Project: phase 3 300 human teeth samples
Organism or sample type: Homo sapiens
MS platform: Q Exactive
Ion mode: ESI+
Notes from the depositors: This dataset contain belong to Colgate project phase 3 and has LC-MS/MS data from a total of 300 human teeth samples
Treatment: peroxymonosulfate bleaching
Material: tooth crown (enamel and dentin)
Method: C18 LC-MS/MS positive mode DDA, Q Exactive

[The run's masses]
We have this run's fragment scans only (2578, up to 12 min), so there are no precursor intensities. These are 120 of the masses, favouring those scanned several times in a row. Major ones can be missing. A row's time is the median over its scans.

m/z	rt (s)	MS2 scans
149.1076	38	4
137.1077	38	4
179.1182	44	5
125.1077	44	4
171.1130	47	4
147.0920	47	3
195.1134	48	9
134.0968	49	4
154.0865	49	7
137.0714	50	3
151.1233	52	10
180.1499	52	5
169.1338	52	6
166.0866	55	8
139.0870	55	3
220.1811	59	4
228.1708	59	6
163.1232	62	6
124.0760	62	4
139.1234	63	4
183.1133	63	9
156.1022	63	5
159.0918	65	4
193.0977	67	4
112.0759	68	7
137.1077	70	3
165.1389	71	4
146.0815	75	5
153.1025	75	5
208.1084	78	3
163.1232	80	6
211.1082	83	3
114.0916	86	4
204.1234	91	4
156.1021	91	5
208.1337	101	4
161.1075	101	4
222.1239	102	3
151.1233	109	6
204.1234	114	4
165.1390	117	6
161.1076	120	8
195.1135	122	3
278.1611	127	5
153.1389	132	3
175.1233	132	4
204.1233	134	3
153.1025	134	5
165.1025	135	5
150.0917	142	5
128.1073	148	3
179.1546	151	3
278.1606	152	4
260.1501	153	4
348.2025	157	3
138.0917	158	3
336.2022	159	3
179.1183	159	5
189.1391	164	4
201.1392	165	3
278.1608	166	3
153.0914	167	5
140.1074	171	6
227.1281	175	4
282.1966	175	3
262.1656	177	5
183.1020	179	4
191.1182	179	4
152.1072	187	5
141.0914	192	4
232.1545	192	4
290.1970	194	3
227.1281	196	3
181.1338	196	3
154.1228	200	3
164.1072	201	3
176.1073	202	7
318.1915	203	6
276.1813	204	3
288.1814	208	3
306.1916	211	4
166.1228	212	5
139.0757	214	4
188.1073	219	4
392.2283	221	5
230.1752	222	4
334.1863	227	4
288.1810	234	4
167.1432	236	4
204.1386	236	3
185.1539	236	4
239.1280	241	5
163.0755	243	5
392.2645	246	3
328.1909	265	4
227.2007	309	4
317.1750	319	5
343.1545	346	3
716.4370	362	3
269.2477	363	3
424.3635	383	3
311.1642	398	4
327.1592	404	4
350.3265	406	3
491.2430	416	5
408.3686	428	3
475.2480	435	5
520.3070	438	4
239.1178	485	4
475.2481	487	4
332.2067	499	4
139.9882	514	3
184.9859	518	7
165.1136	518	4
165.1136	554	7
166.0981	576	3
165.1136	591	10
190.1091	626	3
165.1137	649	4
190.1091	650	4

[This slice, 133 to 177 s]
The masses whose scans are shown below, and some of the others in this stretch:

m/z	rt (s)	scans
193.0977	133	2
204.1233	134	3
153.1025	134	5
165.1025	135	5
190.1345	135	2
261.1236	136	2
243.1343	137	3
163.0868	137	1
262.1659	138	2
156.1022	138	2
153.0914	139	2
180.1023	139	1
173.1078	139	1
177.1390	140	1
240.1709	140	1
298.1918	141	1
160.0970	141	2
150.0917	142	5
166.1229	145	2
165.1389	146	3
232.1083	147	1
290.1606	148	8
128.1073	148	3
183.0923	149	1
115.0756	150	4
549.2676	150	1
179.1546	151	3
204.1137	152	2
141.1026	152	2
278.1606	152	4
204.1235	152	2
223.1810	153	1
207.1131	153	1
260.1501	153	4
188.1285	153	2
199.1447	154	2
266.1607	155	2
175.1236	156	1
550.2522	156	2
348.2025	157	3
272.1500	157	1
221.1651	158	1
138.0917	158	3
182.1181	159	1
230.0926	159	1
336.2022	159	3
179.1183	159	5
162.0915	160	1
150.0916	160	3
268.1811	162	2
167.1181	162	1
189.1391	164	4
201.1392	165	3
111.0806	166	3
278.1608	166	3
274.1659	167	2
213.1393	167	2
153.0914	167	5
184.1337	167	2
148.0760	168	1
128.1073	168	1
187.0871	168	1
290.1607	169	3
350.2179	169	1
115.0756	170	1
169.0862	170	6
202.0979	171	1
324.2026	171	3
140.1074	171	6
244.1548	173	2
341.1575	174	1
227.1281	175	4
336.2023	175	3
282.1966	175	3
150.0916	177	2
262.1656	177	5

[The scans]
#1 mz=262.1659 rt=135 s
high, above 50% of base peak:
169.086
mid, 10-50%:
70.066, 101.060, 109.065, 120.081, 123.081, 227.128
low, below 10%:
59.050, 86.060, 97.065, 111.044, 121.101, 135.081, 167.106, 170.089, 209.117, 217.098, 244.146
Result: Likely formula C12H20O5 ([M+NH4]+, ion C12H24NO5+). Confidence 0.95.
Assigned peaks: 227.128 C12H19O4+ | 169.086 C9H13O3+ | 167.106 C10H15O2+ | 123.081 C8H11O+ | 121.101 C9H13+ | 111.044 C6H7O2+ | 109.065 C7H9O+ | 101.060 C5H9O2+ | 97.065 C6H9O+

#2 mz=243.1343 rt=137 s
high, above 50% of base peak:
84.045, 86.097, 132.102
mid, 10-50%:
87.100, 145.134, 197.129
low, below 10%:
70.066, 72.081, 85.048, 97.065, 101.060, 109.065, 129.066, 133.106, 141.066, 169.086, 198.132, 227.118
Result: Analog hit: Pyroglutamylvaline | CC(C)C(NC(=O)C1CCC(=O)N1)C(=O)O | [M+H]+ | delta +14.0157 | +CH2. 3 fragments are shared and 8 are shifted. Formula C11H18N2O4, [M+H]+. The scaffold is a hypothesis.
Assigned peaks: 197.129 C10H17N2O2+ | 132.102 C6H14NO2+ | 129.066 C5H9N2O2+ | 86.097 C5H12N+ | 84.045 C4H6NO+ | 72.081 C4H10N+ | 70.066 C4H8N+

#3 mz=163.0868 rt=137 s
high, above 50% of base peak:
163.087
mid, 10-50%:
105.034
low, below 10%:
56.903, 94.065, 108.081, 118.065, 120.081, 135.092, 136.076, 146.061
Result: Composition C9H11N2O+; not identified further. Confidence 1.00.
Assigned peaks: 163.087 C9H11N2O+ (precursor) | 146.061 C9H8NO+ | 136.076 C8H10NO+ | 135.092 C8H11N2+ | 120.081 C8H10N+ | 118.065 C8H8N+ | 108.081 C7H10N+ | 105.034 C7H5O+ | 94.065 C6H8N+

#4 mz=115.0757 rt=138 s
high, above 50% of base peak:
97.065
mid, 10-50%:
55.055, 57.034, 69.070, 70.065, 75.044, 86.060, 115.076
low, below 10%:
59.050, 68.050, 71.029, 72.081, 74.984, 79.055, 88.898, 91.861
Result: Neutral losses: H2O to 97.065, CH2O2 to 69.070, C2H4O2 to 55.055. Small ions: 97.065 C6H9O+, 86.060 C4H8NO+, 75.044 C3H7O2+, 70.065 C4H8N+, 69.070 C5H9+, 68.050 C4H6N+, 59.050 C3H7O+, 57.034 C3H5O+, 55.055 C4H7+. Possible markers: 70.065 (proline immonium).

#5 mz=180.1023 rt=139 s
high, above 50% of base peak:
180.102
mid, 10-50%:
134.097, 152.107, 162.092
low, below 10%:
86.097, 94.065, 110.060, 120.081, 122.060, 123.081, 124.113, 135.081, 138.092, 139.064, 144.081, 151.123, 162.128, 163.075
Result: Likely formula C10H13NO2 ([M+H]+, ion C10H14NO2+). Confidence 0.89.
Assigned peaks: 180.102 C10H14NO2+ (precursor) | 163.075 C10H11O2+ | 162.092 C10H12NO+ | 152.107 C9H14NO+ | 144.081 C10H10N+ | 138.092 C8H12NO+ | 135.081 C9H11O+ | 134.097 C9H12N+ | 124.113 C8H14N+ | 123.081 C8H11O+ | 122.060 C7H8NO+ | 120.081 C8H10N+ | 110.060 C6H8NO+ | 94.065 C6H8N+

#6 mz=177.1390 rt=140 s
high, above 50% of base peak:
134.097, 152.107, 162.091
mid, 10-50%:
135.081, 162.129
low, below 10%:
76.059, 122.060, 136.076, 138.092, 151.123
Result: Tentative composition C11H17N2+. A better scan would help confirm this. Some main peaks are unassigned, so the spectrum may be mixed.

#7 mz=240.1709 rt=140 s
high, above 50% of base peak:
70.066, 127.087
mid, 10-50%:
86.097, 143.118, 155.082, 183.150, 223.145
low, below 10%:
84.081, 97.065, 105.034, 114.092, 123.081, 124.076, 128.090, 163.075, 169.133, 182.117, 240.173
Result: Composition C12H22N3O2+; not identified further. Confidence 0.99.
Assigned peaks: 240.173 C12H22N3O2+ (precursor) | 223.145 C12H19N2O2+ | 183.150 C10H19N2O+ | 169.133 C9H17N2O+ | 155.082 C7H11N2O2+ | 143.118 C7H15N2O+ | 127.087 C6H11N2O+ | 123.081 C8H11O+ | 105.034 C7H5O+ | 97.065 C6H9O+ | 86.097 C5H12N+ | 70.066 C4H8N+

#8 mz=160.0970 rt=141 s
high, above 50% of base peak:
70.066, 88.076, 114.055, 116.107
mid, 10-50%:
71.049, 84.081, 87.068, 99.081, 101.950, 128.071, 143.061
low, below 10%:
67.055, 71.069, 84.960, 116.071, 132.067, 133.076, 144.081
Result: Likely formula C7H13NO3 ([M+H]+, ion C7H14NO3+). Confidence 0.88.
Assigned peaks: 128.071 C6H10NO2+ | 116.107 C6H14NO+ | 116.071 C5H10NO2+ | 114.055 C5H8NO2+ | 99.081 C6H11O+ | 88.076 C4H10NO+ | 84.081 C5H10N+ | 71.049 C4H7O+ | 70.066 C4H8N+ | 67.055 C5H7+

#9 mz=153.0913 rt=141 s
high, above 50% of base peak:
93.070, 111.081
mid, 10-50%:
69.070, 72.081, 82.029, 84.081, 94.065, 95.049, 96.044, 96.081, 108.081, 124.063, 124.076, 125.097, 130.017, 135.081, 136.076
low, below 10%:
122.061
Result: Neutral losses: H2O to 135.081, CO to 125.097, C2H2O to 111.081, C2H4O2 to 93.070. Small ions: 135.081 C9H11O+, 125.097 C8H13O+, 124.076 C7H10NO+, 122.061 C7H8NO+, 111.081 C7H11O+, 108.081 C7H10N+, 96.081 C6H10N+, 96.044 C5H6NO+, 95.049 C6H7O+, 94.065 C6H8N+, 93.070 C7H9+, 84.081 C5H10N+, 82.029 C4H4NO+, 72.081 C4H10N+, 69.070 C5H9+. Possible markers: 84.081 (lysine or pipecolate immonium).

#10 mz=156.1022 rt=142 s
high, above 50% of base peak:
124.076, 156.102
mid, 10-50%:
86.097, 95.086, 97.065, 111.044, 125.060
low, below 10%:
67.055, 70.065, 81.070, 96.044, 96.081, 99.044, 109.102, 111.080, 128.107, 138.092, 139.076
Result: Likely formula C8H13NO2 ([M+H]+, ion C8H14NO2+). Confidence 0.88.
Assigned peaks: 156.102 C8H14NO2+ (precursor) | 139.076 C8H11O2+ | 138.092 C8H12NO+ | 128.107 C7H14NO+ | 125.060 C7H9O2+ | 124.076 C7H10NO+ | 111.080 C7H11O+ | 111.044 C6H7O2+ | 99.044 C5H7O2+ | 97.065 C6H9O+ | 96.081 C6H10N+ | 96.044 C5H6NO+ | 95.086 C7H11+ | 86.097 C5H12N+ | 81.070 C6H9+ | 70.065 C4H8N+ | 67.055 C5H7+

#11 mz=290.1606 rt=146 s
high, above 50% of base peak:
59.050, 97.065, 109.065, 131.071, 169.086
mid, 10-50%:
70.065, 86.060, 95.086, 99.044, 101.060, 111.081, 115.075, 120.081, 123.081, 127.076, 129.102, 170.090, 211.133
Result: Composition C13H24NO6+; not identified further. Confidence 0.91.
Assigned peaks: 211.133 C12H19O3+ | 169.086 C9H13O3+ | 131.071 C6H11O3+ | 127.076 C7H11O2+ | 123.081 C8H11O+ | 115.075 C6H11O2+ | 111.081 C7H11O+ | 109.065 C7H9O+ | 101.060 C5H9O2+ | 99.044 C5H7O2+ | 97.065 C6H9O+ | 95.086 C7H11+ | 59.050 C3H7O+

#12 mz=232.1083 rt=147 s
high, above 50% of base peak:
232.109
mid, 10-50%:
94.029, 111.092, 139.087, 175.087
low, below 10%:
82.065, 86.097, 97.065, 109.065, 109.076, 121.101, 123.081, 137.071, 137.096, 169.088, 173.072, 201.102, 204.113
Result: Likely formula C12H13N3O2 ([M+H]+, ion C12H14N3O2+). Confidence 0.96.
Assigned peaks: 232.109 C12H14N3O2+ (precursor) | 204.113 C11H14N3O+ | 175.087 C10H11N2O+ | 173.072 C10H9N2O+ | 139.087 C7H11N2O+ | 137.096 C9H13O+ | 137.071 C7H9N2O+ | 123.081 C8H11O+ | 121.101 C9H13+ | 111.092 C6H11N2+ | 109.076 C6H9N2+ | 109.065 C7H9O+ | 97.065 C6H9O+ | 94.029 C5H4NO+ | 82.065 C5H8N+

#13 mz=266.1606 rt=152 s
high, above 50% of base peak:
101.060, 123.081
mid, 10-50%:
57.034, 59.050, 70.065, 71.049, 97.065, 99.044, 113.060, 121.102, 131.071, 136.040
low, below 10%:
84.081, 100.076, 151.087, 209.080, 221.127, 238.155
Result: Composition C11H24NO6+; not identified further. Confidence 0.99.
Assigned peaks: 131.071 C6H11O3+ | 123.081 C8H11O+ | 121.102 C9H13+ | 113.060 C6H9O2+ | 101.060 C5H9O2+ | 99.044 C5H7O2+ | 97.065 C6H9O+ | 71.049 C4H7O+ | 59.050 C3H7O+ | 57.034 C3H5O+

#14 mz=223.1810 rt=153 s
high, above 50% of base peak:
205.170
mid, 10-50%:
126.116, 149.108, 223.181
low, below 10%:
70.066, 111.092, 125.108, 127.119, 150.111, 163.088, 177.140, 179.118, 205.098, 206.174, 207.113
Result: Likely formula C13H22N2O ([M+H]+, ion C13H23N2O+). Confidence 0.74.
Assigned peaks: 223.181 C13H23N2O+ (precursor) | 205.170 C13H21N2+ | 179.118 C10H15N2O+ | 149.108 C9H13N2+

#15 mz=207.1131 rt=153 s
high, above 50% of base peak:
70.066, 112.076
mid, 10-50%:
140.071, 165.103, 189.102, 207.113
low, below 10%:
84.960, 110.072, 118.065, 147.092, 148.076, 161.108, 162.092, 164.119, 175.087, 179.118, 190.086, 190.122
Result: Likely formula C11H14N2O2 ([M+H]+, ion C11H15N2O2+). Confidence 0.95.
Chance of each structure for C11H14N2O2 [M+H]+: CC(=O)N1CCCC1C(=O)c1ccc[nH]1 (in silico) 15% | none of these 85%
Assigned peaks: 207.113 C11H15N2O2+ (precursor) | 190.086 C11H12NO2+ | 189.102 C11H13N2O+ | 179.118 C10H15N2O+ | 165.103 C9H13N2O+ | 162.092 C10H12NO+ | 140.071 C7H10NO2+ | 118.065 C8H8N+ | 112.076 C6H10NO+ | 70.066 C4H8N+

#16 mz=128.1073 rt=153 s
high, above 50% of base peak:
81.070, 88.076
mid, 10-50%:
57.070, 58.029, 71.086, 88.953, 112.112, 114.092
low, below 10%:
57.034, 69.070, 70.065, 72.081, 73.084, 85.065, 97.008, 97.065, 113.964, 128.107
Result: Composition C7H14NO+; not identified further. Confidence 0.96.
Assigned peaks: 128.107 C7H14NO+ (precursor) | 114.092 C6H12NO+ | 97.065 C6H9O+ | 88.076 C4H10NO+ | 85.065 C5H9O+ | 81.070 C6H9+ | 72.081 C4H10N+ | 71.086 C5H11+ | 70.065 C4H8N+ | 69.070 C5H9+ | 58.029 C2H4NO+ | 57.070 C4H9+ | 57.034 C3H5O+

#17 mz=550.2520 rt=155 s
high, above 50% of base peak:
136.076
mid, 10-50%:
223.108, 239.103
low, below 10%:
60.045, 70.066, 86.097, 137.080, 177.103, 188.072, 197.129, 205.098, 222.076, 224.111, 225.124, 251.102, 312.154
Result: Composition C25H36N5O9+; not identified further. Confidence 0.99. Class: Polypeptides.
Assigned peaks: 239.103 C11H15N2O4+ | 225.124 C11H17N2O3+ | 223.108 C11H15N2O3+ | 205.098 C11H13N2O2+ | 197.129 C10H17N2O2+ | 136.076 C8H10NO+ | 86.097 C5H12N+ | 60.045 C2H6NO+

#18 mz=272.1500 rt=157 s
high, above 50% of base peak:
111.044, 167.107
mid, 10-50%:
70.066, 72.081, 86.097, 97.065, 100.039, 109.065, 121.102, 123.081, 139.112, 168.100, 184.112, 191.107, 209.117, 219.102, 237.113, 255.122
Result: Composition C13H22NO5+; not identified further. Confidence 1.00.
Assigned peaks: 237.113 C13H17O4+ | 219.102 C13H15O3+ | 209.117 C12H17O3+ | 191.107 C12H15O2+ | 167.107 C10H15O2+ | 139.112 C9H15O+ | 123.081 C8H11O+ | 121.102 C9H13+ | 111.044 C6H7O2+ | 109.065 C7H9O+ | 97.065 C6H9O+

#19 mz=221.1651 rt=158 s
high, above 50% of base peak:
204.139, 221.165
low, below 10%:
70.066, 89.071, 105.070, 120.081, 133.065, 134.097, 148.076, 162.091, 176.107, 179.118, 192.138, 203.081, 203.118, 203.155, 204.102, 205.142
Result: Likely formula C13H20N2O ([M+H]+, ion C13H21N2O+). Confidence 0.84.
Assigned peaks: 221.165 C13H21N2O+ (precursor) | 204.139 C13H18NO+ | 203.155 C13H19N2+ | 192.138 C12H18NO+ | 179.118 C10H15N2O+ | 176.107 C11H14NO+ | 162.091 C10H12NO+ | 148.076 C9H10NO+ | 134.097 C9H12N+ | 133.065 C9H9O+ | 120.081 C8H10N+ | 105.070 C8H9+ | 89.071 C3H9N2O+ | 70.066 C4H8N+

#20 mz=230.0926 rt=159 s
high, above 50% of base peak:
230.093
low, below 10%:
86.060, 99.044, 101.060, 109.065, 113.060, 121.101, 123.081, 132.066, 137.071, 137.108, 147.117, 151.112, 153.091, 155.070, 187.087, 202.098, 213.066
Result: Formula C12H11N3O2 ([M+H]+), rings plus double bonds: 9. No structure assigned.
Assigned peaks: 230.093 C12H12N3O2+ (precursor) | 213.066 C12H9N2O2+ | 202.098 C11H12N3O+ | 187.087 C11H11N2O+ | 137.071 C7H9N2O+ | 113.060 C6H9O2+ | 109.065 C7H9O+ | 99.044 C5H7O2+ | 86.060 C4H8NO+

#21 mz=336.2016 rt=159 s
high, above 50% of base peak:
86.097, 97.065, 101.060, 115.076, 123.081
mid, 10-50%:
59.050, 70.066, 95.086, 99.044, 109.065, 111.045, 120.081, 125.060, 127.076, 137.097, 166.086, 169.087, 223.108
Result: Composition C15H30NO7+; not identified further. Confidence 0.91.
Assigned peaks: 169.087 C9H13O3+ | 166.086 C9H12NO2+ | 137.097 C9H13O+ | 127.076 C7H11O2+ | 125.060 C7H9O2+ | 123.081 C8H11O+ | 115.076 C6H11O2+ | 111.045 C6H7O2+ | 109.065 C7H9O+ | 101.060 C5H9O2+ | 99.044 C5H7O2+ | 97.065 C6H9O+ | 95.086 C7H11+ | 59.050 C3H7O+

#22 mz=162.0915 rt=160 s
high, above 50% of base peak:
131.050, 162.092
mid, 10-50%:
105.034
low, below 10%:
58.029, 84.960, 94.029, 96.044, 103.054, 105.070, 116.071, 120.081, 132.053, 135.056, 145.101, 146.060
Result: Composition C10H12NO+; not identified further. Confidence 1.00.
Assigned peaks: 162.092 C10H12NO+ (precursor) | 131.050 C9H7O+ | 120.081 C8H10N+ | 105.070 C8H9+ | 105.034 C7H5O+ | 103.054 C8H7+ | 94.029 C5H4NO+ | 58.029 C2H4NO+

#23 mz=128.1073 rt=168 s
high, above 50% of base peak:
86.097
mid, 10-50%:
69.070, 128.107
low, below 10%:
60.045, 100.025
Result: Composition C7H14NO+; not identified further. Confidence 0.99.
Chance of each structure for C7H13NO [M+H]+: N-pent-4-enylacetamide, C=CCCCNC(C)=O 30% | N-[(E)-pent-2-en-2-yl]acetamide, CCC=C(C)NC(C)=O 3% | none of these 67%
Assigned peaks: 128.107 C7H14NO+ (precursor) | 86.097 C5H12N+ | 69.070 C5H9+ | 60.045 C2H6NO+

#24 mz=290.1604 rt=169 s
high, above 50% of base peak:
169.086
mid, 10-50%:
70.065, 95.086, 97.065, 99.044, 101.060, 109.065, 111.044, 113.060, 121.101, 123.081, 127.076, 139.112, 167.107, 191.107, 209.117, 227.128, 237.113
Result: Likely formula C13H20O6 ([M+NH4]+, ion C13H24NO6+). Confidence 0.91.
Assigned peaks: 237.113 C13H17O4+ | 227.128 C12H19O4+ | 209.117 C12H17O3+ | 191.107 C12H15O2+ | 169.086 C9H13O3+ | 167.107 C10H15O2+ | 139.112 C9H15O+ | 127.076 C7H11O2+ | 123.081 C8H11O+ | 121.101 C9H13+ | 113.060 C6H9O2+ | 111.044 C6H7O2+ | 109.065 C7H9O+ | 101.060 C5H9O2+ | 99.044 C5H7O2+ | 97.065 C6H9O+ | 95.086 C7H11+

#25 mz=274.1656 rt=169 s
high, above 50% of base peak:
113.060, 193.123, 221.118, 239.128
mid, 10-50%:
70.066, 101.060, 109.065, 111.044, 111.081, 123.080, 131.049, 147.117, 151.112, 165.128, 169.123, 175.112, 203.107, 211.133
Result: Composition C13H24NO5+; not identified further. Confidence 1.00.
Assigned peaks: 239.128 C13H19O4+ | 221.118 C13H17O3+ | 211.133 C12H19O3+ | 203.107 C13H15O2+ | 193.123 C12H17O2+ | 175.112 C12H15O+ | 169.123 C10H17O2+ | 165.128 C11H17O+ | 151.112 C10H15O+ | 147.117 C11H15+ | 131.049 C9H7O+ | 123.080 C8H11O+ | 113.060 C6H9O2+ | 111.081 C7H11O+ | 111.044 C6H7O2+ | 109.065 C7H9O+ | 101.060 C5H9O2+

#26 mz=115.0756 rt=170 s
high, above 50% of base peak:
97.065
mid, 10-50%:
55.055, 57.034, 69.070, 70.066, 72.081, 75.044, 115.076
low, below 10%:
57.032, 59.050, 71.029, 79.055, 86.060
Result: Formula only (level 4): ion C6H11O2+; adduct uncertain.
Assigned peaks: 115.076 C6H11O2+ (precursor) | 97.065 C6H9O+ | 79.055 C6H7+ | 75.044 C3H7O2+ | 69.070 C5H9+ | 59.050 C3H7O+ | 57.034 C3H5O+ | 55.055 C4H7+

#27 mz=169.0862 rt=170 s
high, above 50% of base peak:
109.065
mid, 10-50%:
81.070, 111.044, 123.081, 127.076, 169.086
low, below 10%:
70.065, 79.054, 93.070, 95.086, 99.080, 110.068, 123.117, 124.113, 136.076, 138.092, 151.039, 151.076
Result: Composition C9H13O3+; not identified further. Confidence 1.00.
Assigned peaks: 169.086 C9H13O3+ (precursor) | 151.076 C9H11O2+ | 127.076 C7H11O2+ | 123.081 C8H11O+ | 111.044 C6H7O2+ | 109.065 C7H9O+ | 99.080 C6H11O+ | 95.086 C7H11+ | 81.070 C6H9+ | 79.054 C6H7+

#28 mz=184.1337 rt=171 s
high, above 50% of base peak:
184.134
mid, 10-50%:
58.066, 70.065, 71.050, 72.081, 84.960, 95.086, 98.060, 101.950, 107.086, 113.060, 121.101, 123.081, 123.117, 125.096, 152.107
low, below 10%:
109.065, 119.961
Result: Composition C10H18NO2+; not identified further. Confidence 1.00.
Assigned peaks: 184.134 C10H18NO2+ (precursor) | 152.107 C9H14NO+ | 125.096 C8H13O+ | 123.117 C9H15+ | 123.081 C8H11O+ | 121.101 C9H13+ | 113.060 C6H9O2+ | 109.065 C7H9O+ | 107.086 C8H11+ | 98.060 C5H8NO+ | 95.086 C7H11+ | 72.081 C4H10N+ | 71.050 C4H7O+ | 70.065 C4H8N+ | 58.066 C3H8N+

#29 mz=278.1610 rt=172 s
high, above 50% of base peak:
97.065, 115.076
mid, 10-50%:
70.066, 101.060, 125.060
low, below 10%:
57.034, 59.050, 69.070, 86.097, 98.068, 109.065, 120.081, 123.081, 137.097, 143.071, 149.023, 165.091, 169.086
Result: Likely formula C12H20O6 ([M+NH4]+, ion C12H24NO6+). Confidence 0.90.
Assigned peaks: 169.086 C9H13O3+ | 165.091 C10H13O2+ | 149.023 C8H5O3+ | 143.071 C7H11O3+ | 137.097 C9H13O+ | 125.060 C7H9O2+ | 123.081 C8H11O+ | 115.076 C6H11O2+ | 109.065 C7H9O+ | 101.060 C5H9O2+ | 97.065 C6H9O+ | 69.070 C5H9+ | 59.050 C3H7O+ | 57.034 C3H5O+

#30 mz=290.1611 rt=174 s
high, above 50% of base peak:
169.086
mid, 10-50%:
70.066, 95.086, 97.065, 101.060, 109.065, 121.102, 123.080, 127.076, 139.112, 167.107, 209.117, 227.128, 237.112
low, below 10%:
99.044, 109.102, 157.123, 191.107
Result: Likely formula C13H20O6 ([M+NH4]+, ion C13H24NO6+). Confidence 0.91.
Assigned peaks: 237.112 C13H17O4+ | 227.128 C12H19O4+ | 209.117 C12H17O3+ | 191.107 C12H15O2+ | 169.086 C9H13O3+ | 167.107 C10H15O2+ | 157.123 C9H17O2+ | 139.112 C9H15O+ | 127.076 C7H11O2+ | 123.080 C8H11O+ | 121.102 C9H13+ | 109.102 C8H13+ | 109.065 C7H9O+ | 101.060 C5H9O2+ | 99.044 C5H7O2+ | 97.065 C6H9O+ | 95.086 C7H11+

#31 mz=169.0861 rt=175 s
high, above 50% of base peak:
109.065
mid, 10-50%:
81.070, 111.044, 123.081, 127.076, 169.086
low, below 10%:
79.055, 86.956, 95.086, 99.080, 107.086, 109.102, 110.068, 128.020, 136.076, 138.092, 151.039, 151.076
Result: Composition C9H13O3+; not identified further. Confidence 1.00.
Assigned peaks: 169.086 C9H13O3+ (precursor) | 151.076 C9H11O2+ | 127.076 C7H11O2+ | 123.081 C8H11O+ | 111.044 C6H7O2+ | 109.065 C7H9O+ | 99.080 C6H11O+ | 81.070 C6H9+

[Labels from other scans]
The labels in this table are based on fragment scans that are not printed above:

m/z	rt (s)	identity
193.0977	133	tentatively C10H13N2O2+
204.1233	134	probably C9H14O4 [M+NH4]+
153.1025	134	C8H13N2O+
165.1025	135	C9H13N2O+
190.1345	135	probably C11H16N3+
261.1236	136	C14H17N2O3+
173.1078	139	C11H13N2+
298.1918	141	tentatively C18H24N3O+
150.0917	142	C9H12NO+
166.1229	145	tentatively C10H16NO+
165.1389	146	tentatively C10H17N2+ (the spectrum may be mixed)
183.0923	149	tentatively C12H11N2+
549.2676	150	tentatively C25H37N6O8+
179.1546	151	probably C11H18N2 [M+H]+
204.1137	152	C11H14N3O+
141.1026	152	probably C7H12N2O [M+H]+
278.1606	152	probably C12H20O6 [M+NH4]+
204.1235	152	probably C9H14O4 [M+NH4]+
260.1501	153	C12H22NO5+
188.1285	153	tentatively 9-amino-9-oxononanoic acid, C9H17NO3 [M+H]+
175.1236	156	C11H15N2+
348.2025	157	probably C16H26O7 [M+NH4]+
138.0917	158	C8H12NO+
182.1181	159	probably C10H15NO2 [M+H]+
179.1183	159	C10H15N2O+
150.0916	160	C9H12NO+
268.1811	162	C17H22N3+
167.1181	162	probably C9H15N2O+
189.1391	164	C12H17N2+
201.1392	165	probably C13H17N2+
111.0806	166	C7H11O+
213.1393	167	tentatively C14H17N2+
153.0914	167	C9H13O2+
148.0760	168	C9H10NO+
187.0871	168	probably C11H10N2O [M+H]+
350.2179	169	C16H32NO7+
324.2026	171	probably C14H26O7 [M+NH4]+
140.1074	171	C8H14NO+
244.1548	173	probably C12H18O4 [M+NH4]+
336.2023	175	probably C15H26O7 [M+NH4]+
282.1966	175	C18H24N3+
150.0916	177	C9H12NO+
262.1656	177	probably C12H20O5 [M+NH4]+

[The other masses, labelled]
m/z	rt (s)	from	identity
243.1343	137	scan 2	probably C11H18N2O4 [M+H]+
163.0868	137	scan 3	C9H11N2O+
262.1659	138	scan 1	probably C12H20O5 [M+NH4]+
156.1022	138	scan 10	probably C8H13NO2 [M+H]+
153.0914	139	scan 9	unlabelled
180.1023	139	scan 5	probably C10H13NO2 [M+H]+
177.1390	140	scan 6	tentatively C11H17N2+ (the spectrum may be mixed)
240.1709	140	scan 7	C12H22N3O2+
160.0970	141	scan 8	probably C7H13NO3 [M+H]+
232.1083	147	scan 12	probably C12H13N3O2 [M+H]+
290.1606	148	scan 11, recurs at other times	C13H24NO6+ (perhaps background, or a peak's tail)
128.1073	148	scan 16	C7H14NO+
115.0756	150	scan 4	unlabelled
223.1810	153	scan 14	probably C13H22N2O [M+H]+
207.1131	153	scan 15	probably C11H14N2O2 [M+H]+
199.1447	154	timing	probably [M+NH4]+ of the molecule that gives 182.1181 (C10H15NO2)
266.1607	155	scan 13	C11H24NO6+
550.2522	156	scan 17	C25H36N5O9+
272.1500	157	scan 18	C13H22NO5+
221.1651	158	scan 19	probably C13H20N2O [M+H]+
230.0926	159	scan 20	probably C12H11N3O2 [M+H]+
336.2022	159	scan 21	C15H30NO7+
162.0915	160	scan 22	C10H12NO+
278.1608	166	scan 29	probably C12H20O6 [M+NH4]+
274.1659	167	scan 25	C13H24NO5+
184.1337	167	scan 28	C10H18NO2+
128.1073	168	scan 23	C7H14NO+
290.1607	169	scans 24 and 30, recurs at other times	probably C13H20O6 [M+NH4]+ (perhaps background, or a peak's tail)
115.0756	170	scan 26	C6H11O2+
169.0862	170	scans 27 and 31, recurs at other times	C9H13O3+ (perhaps background, or a peak's tail)
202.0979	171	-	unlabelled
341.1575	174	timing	probably [M+Na]+ of the molecule that gives 336.2023 (C15H26O7)
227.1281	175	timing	probably [M+H-H2O]+ of the molecule that gives 262.1656 (C12H20O5)

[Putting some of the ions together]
- At 159 s, 2 masses probably come from one molecule, C10H15NO2: 182.1181 [M+H]+ and 199.1447 [M+NH4]+.
- At 175 s, 2 masses probably come from one molecule, C15H26O7: 336.2023 [M+NH4]+ and 341.1575 [M+Na]+.
- At 177 s, 2 masses probably come from one molecule, C12H20O5: 262.1656 [M+NH4]+ and 227.1281 [M+H-H2O]+.